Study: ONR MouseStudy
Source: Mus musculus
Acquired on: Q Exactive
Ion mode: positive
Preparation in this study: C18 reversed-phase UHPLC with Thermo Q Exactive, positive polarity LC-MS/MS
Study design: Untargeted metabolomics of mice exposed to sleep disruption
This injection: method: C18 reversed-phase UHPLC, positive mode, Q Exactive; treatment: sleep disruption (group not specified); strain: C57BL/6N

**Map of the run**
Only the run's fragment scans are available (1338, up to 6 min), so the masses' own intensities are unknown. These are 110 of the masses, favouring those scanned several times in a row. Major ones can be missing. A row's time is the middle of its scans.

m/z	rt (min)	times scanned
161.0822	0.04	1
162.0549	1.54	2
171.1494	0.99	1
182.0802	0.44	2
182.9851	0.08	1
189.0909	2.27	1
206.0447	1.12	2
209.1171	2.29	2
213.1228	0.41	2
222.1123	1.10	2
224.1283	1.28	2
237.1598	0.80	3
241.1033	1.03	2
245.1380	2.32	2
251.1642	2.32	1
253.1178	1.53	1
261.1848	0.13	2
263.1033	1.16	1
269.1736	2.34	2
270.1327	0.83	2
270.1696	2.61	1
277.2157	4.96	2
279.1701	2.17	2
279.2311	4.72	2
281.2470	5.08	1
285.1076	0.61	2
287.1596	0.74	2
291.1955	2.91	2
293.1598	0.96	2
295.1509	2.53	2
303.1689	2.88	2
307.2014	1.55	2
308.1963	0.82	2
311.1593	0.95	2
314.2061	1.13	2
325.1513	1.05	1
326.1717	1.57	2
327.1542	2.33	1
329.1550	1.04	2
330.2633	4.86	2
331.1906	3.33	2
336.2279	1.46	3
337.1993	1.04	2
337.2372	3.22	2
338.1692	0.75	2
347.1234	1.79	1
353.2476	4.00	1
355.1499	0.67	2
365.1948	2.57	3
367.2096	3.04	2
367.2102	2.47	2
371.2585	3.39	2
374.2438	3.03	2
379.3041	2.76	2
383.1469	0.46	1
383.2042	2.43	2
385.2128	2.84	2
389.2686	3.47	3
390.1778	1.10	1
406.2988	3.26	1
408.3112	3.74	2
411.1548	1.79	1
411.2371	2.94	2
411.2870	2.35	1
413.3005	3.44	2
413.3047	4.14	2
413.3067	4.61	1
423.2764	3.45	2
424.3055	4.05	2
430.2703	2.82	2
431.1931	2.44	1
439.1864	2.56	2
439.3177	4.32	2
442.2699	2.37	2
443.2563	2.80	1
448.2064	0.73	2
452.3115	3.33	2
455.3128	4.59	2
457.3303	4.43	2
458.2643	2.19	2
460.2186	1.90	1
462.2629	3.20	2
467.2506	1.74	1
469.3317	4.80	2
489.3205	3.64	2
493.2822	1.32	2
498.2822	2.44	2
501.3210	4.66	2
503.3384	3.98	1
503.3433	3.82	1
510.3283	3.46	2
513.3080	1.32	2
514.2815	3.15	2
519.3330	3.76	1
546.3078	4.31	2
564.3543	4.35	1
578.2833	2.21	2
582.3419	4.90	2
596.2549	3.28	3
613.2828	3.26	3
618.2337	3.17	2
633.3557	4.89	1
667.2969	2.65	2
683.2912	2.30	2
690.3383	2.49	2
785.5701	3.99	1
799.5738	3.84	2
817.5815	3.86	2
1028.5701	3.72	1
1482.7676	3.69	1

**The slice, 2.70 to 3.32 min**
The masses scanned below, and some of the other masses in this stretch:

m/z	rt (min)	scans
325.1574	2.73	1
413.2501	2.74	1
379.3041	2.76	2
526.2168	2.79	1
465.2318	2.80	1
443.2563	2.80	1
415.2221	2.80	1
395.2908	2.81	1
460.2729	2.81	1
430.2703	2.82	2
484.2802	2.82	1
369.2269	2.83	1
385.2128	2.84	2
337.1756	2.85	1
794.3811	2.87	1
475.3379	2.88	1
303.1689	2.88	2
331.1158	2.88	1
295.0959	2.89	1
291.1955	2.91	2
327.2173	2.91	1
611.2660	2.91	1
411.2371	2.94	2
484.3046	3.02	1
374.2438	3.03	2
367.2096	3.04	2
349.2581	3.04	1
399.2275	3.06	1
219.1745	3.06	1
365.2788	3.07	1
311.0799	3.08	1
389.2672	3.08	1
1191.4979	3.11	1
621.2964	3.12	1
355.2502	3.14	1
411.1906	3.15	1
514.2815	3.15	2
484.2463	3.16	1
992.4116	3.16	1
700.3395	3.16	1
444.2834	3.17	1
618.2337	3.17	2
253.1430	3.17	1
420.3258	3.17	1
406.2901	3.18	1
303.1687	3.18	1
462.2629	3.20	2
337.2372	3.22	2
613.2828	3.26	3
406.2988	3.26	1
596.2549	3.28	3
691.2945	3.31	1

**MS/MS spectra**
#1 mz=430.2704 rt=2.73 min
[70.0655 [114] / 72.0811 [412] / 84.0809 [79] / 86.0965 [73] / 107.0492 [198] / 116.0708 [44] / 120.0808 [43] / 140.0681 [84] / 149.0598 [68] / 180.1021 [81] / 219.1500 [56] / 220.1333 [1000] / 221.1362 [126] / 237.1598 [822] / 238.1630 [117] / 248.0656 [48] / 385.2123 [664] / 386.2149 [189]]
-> Mass differences fit C2H7N to 385.2123. Fragments with one fitting formula: 86.0965 C5H12N+, 84.0809 C5H10N+, 72.0811 C4H10N+, 70.0655 C4H8N+. Candidate ion formulas, none certain: C24H36N3O4+ 0.17.

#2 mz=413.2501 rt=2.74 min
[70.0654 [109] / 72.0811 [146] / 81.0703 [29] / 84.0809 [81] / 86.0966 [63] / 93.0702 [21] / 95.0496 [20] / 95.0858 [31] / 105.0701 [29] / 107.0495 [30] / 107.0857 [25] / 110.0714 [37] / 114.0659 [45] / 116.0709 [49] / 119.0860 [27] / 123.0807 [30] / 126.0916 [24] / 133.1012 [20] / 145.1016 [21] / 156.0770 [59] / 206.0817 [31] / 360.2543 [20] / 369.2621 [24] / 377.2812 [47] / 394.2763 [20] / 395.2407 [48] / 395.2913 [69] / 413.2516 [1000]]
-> Mass differences fit H2O to 395.2407, CO2 to 369.2621. Fragments with one fitting formula: 116.0709 C5H10NO2+, 86.0966 C5H12N+, 84.0809 C5H10N+, 72.0811 C4H10N+, 70.0654 C4H8N+. Candidate ion formulas, none certain: C18H33N6O5+ 0.22.

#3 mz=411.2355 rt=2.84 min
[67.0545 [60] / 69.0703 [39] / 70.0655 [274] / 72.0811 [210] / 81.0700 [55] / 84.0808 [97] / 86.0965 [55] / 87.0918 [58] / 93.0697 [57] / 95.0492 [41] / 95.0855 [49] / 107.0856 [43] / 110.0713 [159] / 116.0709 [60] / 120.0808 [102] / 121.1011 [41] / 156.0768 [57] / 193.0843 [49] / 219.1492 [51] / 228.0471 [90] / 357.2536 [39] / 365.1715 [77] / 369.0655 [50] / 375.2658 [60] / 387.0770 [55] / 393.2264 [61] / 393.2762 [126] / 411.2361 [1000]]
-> Mass differences fit H2O to 393.2264. Fragments with one fitting formula: 120.0808 C8H10N+, 116.0709 C5H10NO2+, 84.0808 C5H10N+, 72.0811 C4H10N+, 70.0655 C4H8N+. Candidate ion formulas, none certain: C18H31N6O5+ 0.11.

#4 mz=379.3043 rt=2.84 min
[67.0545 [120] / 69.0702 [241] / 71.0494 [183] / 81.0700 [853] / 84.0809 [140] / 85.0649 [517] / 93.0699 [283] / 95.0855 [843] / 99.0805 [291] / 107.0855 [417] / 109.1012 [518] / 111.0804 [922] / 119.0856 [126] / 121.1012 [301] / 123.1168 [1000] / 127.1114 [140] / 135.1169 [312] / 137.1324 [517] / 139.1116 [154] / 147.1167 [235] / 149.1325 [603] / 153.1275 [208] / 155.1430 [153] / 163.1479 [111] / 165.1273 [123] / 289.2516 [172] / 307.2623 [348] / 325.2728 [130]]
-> Mass differences fit 3 H2O to 325.2728. Fragments with one fitting formula: 149.1325 C11H17+, 123.1168 C9H15+, 109.1012 C8H13+, 95.0855 C7H11+, 81.0700 C6H9+.

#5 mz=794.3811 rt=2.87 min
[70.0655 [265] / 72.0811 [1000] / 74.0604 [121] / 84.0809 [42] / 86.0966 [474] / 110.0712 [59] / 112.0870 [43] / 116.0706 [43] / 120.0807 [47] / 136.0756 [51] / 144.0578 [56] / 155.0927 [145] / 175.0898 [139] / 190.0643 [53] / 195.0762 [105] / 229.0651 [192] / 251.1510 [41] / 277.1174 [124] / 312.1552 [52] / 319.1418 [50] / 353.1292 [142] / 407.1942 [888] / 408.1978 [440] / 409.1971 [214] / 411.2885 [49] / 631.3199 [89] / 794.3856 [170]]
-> Fragments with one fitting formula: 86.0966 C5H12N+, 74.0604 C3H8NO+, 72.0811 C4H10N+, 70.0655 C4H8N+.

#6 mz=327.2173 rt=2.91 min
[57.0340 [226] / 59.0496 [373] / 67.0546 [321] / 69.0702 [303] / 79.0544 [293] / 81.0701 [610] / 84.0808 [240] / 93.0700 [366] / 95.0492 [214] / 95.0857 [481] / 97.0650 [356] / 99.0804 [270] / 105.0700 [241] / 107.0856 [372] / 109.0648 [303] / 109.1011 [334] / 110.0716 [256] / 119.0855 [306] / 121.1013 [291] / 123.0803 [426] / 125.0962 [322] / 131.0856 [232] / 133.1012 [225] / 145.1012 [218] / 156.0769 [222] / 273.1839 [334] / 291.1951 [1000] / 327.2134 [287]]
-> Mass differences fit 2 H2O to 291.1951. Fragments with one fitting formula: 107.0856 C8H11+, 95.0857 C7H11+, 93.0700 C7H9+, 81.0701 C6H9+, 59.0496 C3H7O+.

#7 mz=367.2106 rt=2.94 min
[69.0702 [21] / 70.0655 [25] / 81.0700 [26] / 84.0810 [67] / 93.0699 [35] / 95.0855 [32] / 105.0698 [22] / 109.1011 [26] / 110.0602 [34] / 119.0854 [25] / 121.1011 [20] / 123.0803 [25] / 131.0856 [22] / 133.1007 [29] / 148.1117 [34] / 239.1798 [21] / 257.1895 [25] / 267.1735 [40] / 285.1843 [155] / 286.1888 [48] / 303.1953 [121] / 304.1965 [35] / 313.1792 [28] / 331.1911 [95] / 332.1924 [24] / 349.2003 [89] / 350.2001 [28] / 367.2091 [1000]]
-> Mass differences fit H2O to 349.2003, 2 H2O to 331.1911, 3 H2O to 313.1792, CH2O2 + H2O to 303.1953. Fragments with one fitting formula: 148.1117 C10H14N+, 95.0855 C7H11+, 93.0699 C7H9+, 84.0810 C5H10N+, 81.0700 C6H9+.

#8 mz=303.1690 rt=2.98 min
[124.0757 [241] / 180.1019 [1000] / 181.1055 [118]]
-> Assigned product ions: 180.1019 C10H14NO2+, 124.0757 C7H10NO+. Ion formula probably C17H23N2O3+. Possibly formed in the source. Estimated probability 0.53.

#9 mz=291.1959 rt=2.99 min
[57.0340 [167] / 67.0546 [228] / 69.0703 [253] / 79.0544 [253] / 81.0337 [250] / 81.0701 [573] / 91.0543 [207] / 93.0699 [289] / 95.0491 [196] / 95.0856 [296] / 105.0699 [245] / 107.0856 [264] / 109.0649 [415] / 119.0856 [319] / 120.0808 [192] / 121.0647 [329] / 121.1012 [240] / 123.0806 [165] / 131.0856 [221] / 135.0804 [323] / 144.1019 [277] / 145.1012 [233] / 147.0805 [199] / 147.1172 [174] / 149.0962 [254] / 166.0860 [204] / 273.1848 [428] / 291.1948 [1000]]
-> Mass differences fit H2O to 273.1848. Fragments with one fitting formula: 119.0856 C9H11+, 107.0856 C8H11+, 95.0856 C7H11+, 93.0699 C7H9+, 81.0701 C6H9+.

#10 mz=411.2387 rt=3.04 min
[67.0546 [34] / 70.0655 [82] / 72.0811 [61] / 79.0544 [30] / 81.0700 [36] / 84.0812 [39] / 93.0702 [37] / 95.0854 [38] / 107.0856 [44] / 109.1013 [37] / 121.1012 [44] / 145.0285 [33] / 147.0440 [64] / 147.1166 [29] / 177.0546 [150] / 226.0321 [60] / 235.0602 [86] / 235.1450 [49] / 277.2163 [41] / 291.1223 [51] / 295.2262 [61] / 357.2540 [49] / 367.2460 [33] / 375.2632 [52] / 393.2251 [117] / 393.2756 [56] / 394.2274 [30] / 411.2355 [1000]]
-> Mass differences fit HCl to 375.2632. Fragments with one fitting formula: 107.0856 C8H11+, 95.0854 C7H11+, 84.0812 C5H10N+, 72.0811 C4H10N+, 70.0655 C4H8N+.

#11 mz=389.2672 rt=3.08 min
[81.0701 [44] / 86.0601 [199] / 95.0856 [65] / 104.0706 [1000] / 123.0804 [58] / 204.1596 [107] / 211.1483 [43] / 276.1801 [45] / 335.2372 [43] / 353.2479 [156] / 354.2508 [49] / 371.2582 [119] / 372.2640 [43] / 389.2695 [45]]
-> Mass differences fit H2O to 371.2582, 2 H2O to 353.2479. Ion formula probably C24H37O4+. A better scan would help confirm this. Much of the strong signal is not assigned to this ion.

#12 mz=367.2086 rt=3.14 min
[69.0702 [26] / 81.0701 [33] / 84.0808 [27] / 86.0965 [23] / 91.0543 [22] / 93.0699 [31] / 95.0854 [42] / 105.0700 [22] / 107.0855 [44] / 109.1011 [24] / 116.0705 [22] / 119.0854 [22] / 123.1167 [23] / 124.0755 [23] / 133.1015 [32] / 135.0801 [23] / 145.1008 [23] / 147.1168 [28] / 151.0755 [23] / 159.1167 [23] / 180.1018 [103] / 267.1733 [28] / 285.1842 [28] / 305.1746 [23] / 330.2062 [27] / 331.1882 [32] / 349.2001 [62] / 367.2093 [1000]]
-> Mass differences fit 2 H2O to 331.1882. Fragments with one fitting formula: 147.1168 C11H15+, 107.0855 C8H11+, 95.0854 C7H11+, 93.0699 C7H9+, 81.0701 C6H9+.

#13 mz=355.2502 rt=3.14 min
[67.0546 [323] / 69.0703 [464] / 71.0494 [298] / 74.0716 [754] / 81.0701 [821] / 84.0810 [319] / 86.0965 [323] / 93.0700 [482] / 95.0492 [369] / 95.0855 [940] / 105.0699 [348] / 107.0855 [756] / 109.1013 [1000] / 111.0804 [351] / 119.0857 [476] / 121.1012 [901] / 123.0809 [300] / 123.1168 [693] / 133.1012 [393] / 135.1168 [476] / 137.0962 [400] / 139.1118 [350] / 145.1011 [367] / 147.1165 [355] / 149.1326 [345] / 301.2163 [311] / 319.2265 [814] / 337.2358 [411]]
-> Fragments with one fitting formula: 109.1013 C8H13+, 107.0855 C8H11+, 95.0855 C7H11+, 81.0701 C6H9+. Candidate ion formulas, none certain: C19H36N2O2P+ 0.69. The first would be C19H35N2O2P as [M+H]+.

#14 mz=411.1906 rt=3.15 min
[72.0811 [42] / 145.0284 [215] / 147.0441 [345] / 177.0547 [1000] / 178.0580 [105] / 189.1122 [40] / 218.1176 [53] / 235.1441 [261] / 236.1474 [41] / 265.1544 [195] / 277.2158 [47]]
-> Assigned ions: 235.1441 C13H19N2O2+, 177.0547 C10H9O3+, 147.0441 C9H7O2+. Likely COc1cc(C=CC(=O)NCCCCNC(=O)C=Cc2ccc(O)cc2)ccc1O (C23H26N2O5, [M+H]+). Estimated probability 0.71.
Chance of each structure for C23H26N2O5 [M+H]+: COc1cc(C=CC(=O)NCCCCNC(=O)C=Cc2ccc(O)cc2)ccc1O, p=71%; Coumaroyl feruloylputrescine, COc1cc(C=CC(=O)N(CCCCN)C(=O)C=Cc2ccc(O)cc2)ccc1O, p=4%; none of these, p=25%

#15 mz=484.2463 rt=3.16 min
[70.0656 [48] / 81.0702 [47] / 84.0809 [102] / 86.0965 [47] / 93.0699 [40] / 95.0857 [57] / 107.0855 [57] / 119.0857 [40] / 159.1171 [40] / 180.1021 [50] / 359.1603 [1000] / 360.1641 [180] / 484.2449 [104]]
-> Fragments with one fitting formula: 107.0855 C8H11+, 95.0857 C7H11+, 84.0809 C5H10N+.

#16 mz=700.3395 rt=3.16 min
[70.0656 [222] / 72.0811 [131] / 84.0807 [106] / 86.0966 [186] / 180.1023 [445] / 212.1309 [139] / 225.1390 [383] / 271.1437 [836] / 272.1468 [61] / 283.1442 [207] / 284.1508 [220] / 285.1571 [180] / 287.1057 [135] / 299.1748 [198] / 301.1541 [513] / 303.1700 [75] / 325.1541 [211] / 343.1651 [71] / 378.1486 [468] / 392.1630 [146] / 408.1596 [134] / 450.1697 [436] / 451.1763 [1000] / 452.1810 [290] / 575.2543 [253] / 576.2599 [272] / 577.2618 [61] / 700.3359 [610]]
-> Fragments with one fitting formula: 86.0966 C5H12N+, 84.0807 C5H10N+, 72.0811 C4H10N+, 70.0656 C4H8N+.

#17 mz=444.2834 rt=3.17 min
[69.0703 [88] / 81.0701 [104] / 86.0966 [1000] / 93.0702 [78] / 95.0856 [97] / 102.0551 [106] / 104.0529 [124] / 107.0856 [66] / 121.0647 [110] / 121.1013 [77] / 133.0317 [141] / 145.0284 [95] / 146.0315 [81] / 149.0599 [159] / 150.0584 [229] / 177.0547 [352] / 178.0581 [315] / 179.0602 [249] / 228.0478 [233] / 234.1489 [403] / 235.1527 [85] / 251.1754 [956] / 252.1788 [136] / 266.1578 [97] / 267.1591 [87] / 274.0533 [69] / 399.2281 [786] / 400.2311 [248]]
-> Fragments with one fitting formula: 102.0551 C4H8NO2+, 95.0856 C7H11+, 86.0966 C5H12N+, 81.0701 C6H9+, 69.0703 C5H9+.

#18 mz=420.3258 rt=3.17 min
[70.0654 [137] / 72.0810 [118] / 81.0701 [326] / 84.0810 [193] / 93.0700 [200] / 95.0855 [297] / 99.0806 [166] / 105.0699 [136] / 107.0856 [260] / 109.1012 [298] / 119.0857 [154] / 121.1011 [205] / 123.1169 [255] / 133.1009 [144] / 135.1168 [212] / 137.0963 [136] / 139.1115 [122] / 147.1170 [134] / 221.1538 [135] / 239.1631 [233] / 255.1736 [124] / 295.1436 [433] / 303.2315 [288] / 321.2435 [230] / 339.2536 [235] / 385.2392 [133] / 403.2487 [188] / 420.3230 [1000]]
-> Fragments with one fitting formula: 123.1169 C9H15+, 109.1012 C8H13+, 107.0856 C8H11+, 95.0855 C7H11+, 81.0701 C6H9+.

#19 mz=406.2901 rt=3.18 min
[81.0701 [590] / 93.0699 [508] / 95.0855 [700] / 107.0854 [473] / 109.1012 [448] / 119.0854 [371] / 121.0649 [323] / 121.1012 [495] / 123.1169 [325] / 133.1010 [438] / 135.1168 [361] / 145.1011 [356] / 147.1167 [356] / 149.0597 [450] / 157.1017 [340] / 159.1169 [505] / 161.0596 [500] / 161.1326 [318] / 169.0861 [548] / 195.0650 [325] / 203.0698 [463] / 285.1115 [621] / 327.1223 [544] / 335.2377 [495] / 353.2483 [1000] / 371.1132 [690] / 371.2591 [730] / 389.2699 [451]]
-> Fragments with one fitting formula: 159.1169 C12H15+, 107.0854 C8H11+, 95.0855 C7H11+, 93.0699 C7H9+, 81.0701 C6H9+.

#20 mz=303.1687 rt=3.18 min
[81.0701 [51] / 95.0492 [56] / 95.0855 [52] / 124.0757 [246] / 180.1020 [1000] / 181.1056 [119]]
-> Peaks explained: 180.1020 C10H14NO2+, 124.0757 C7H10NO+. Ion formula probably C17H23N2O3+. Estimated probability 0.53.

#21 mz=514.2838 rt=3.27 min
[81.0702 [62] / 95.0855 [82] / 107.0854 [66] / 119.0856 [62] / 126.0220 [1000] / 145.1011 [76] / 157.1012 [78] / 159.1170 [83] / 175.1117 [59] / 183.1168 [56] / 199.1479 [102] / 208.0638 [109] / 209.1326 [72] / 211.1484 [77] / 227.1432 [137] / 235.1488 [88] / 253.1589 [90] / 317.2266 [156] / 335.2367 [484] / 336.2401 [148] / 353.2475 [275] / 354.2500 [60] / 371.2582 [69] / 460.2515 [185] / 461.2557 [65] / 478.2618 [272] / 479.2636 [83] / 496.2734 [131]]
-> Mass differences fit H2O to 496.2734, 2 H2O to 478.2618, 3 H2O to 460.2515. Fragment formulas: 478.2618 C26H40NO5S+, 353.2475 C24H33O2+, 335.2367 C24H31O+, 126.0220 C2H8NO3S+. Tentatively 7-oxo-taurodeoxycholate, CC(CCC(=O)NCCS(=O)(=O)O)C1CCC2C3C(=O)CC4CC(O)CCC4(C)C3CC(O)C12C (C26H43NO7S, [M+H]+). Estimated probability 0.53.
Chance of each structure for C26H43NO7S [M+H]+: 7-oxo-taurodeoxycholate, CC(CCC(=O)NCCS(=O)(=O)O)C1CCC2C3C(=O)CC4CC(O)CCC4(C)C3CC(O)C12C, p=53%; none of these, p=47%

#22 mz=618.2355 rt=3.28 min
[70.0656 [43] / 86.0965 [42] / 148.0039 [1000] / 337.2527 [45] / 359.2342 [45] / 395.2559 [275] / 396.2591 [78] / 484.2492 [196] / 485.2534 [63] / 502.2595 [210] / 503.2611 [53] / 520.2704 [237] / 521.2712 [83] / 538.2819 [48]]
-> [M+Na]+ of C26H45NO10S2; a weak lead is 3-Sulfocholyltaurine, CC(CCC(=O)NCCS(=O)(=O)O)C1CCC2C3C(O)CC4CC(OS(=O)(=O)O)CCC4(C)C3CC(O)C12C or something close to it. Estimated probability 0.52. Likely class: Steroids and steroid derivatives.
Chance of each structure for C26H45NO10S2 [M+Na]+: 3-Sulfocholyltaurine, CC(CCC(=O)NCCS(=O)(=O)O)C1CCC2C3C(O)CC4CC(OS(=O)(=O)O)CCC4(C)C3CC(O)C12C, p=14%; CC(CCC(=O)NCCS(=O)(=O)O)C1CCC2C3C(OS(=O)(=O)O)CC4CC(O)CCC4(C)C3CC(O)C12C, p=9%; CC(CCC(=O)NCCS(=O)(=O)O)C1CCC2C3C(OS(=O)(=O)O)C(O)C4CC(O)CCC4(C)C3CCC12C, p=7%; none of these, p=70%

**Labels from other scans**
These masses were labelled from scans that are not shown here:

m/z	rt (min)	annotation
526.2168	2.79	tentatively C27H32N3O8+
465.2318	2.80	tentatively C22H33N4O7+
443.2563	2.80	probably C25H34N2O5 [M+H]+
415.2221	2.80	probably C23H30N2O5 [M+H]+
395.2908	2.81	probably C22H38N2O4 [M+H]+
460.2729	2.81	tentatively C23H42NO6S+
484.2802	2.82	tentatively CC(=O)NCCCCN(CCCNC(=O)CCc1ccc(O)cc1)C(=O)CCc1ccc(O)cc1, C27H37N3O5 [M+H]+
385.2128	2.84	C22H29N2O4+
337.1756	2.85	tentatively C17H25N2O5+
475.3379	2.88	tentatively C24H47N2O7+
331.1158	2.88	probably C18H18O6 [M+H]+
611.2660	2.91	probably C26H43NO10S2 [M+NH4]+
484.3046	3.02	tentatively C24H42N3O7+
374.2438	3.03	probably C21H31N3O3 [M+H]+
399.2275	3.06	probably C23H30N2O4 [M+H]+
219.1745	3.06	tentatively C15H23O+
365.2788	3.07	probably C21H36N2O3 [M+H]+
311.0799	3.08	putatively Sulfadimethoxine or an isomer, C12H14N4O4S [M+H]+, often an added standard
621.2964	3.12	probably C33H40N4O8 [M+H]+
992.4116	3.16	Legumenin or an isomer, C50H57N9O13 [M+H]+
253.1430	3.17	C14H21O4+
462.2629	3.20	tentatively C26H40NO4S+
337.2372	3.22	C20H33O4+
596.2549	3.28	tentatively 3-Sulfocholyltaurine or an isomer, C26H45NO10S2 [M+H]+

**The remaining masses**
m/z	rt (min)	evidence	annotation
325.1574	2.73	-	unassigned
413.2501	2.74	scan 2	unassigned
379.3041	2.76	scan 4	unassigned
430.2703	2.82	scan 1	unassigned
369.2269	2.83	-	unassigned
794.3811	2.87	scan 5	unassigned
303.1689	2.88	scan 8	tentatively C17H23N2O3+
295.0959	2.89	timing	probably [M+H-2H2O]+ of the molecule that gives 331.1158 (C18H18O6)
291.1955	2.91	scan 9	unassigned
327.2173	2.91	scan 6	unassigned
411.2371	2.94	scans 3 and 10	unassigned
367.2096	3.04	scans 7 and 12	unassigned
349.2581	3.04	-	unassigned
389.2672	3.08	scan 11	tentatively C24H37O4+ (the spectrum may be mixed)
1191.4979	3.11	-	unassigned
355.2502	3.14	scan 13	unassigned
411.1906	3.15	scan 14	likely COc1cc(C=CC(=O)NCCCCNC(=O)C=Cc2ccc(O)cc2)ccc1O, C23H26N2O5 [M+H]+
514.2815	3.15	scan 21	tentatively 7-oxo-taurodeoxycholate, C26H43NO7S [M+H]+
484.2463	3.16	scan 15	unassigned
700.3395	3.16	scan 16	unassigned
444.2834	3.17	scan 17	unassigned
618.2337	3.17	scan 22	tentatively 3-Sulfocholyltaurine or an isomer, C26H45NO10S2 [M+Na]+
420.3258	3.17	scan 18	unassigned
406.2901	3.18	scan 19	unassigned
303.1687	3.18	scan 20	tentatively C17H23N2O3+
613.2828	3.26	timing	probably [M+NH4]+ of the molecule that gives 596.2549 (tentatively 3-Sulfocholyltaurine or an isomer)
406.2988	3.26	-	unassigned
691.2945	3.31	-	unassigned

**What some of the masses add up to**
- At 2.88 min, 2 masses probably come from one molecule, C18H18O6: 331.1158 [M+H]+ and 295.0959 [M+H-2H2O]+.
- At 3.28 min, 2 masses probably come from one molecule, tentatively 3-Sulfocholyltaurine or an isomer (C26H45NO10S2): 596.2549 [M+H]+ and 613.2828 [M+NH4]+.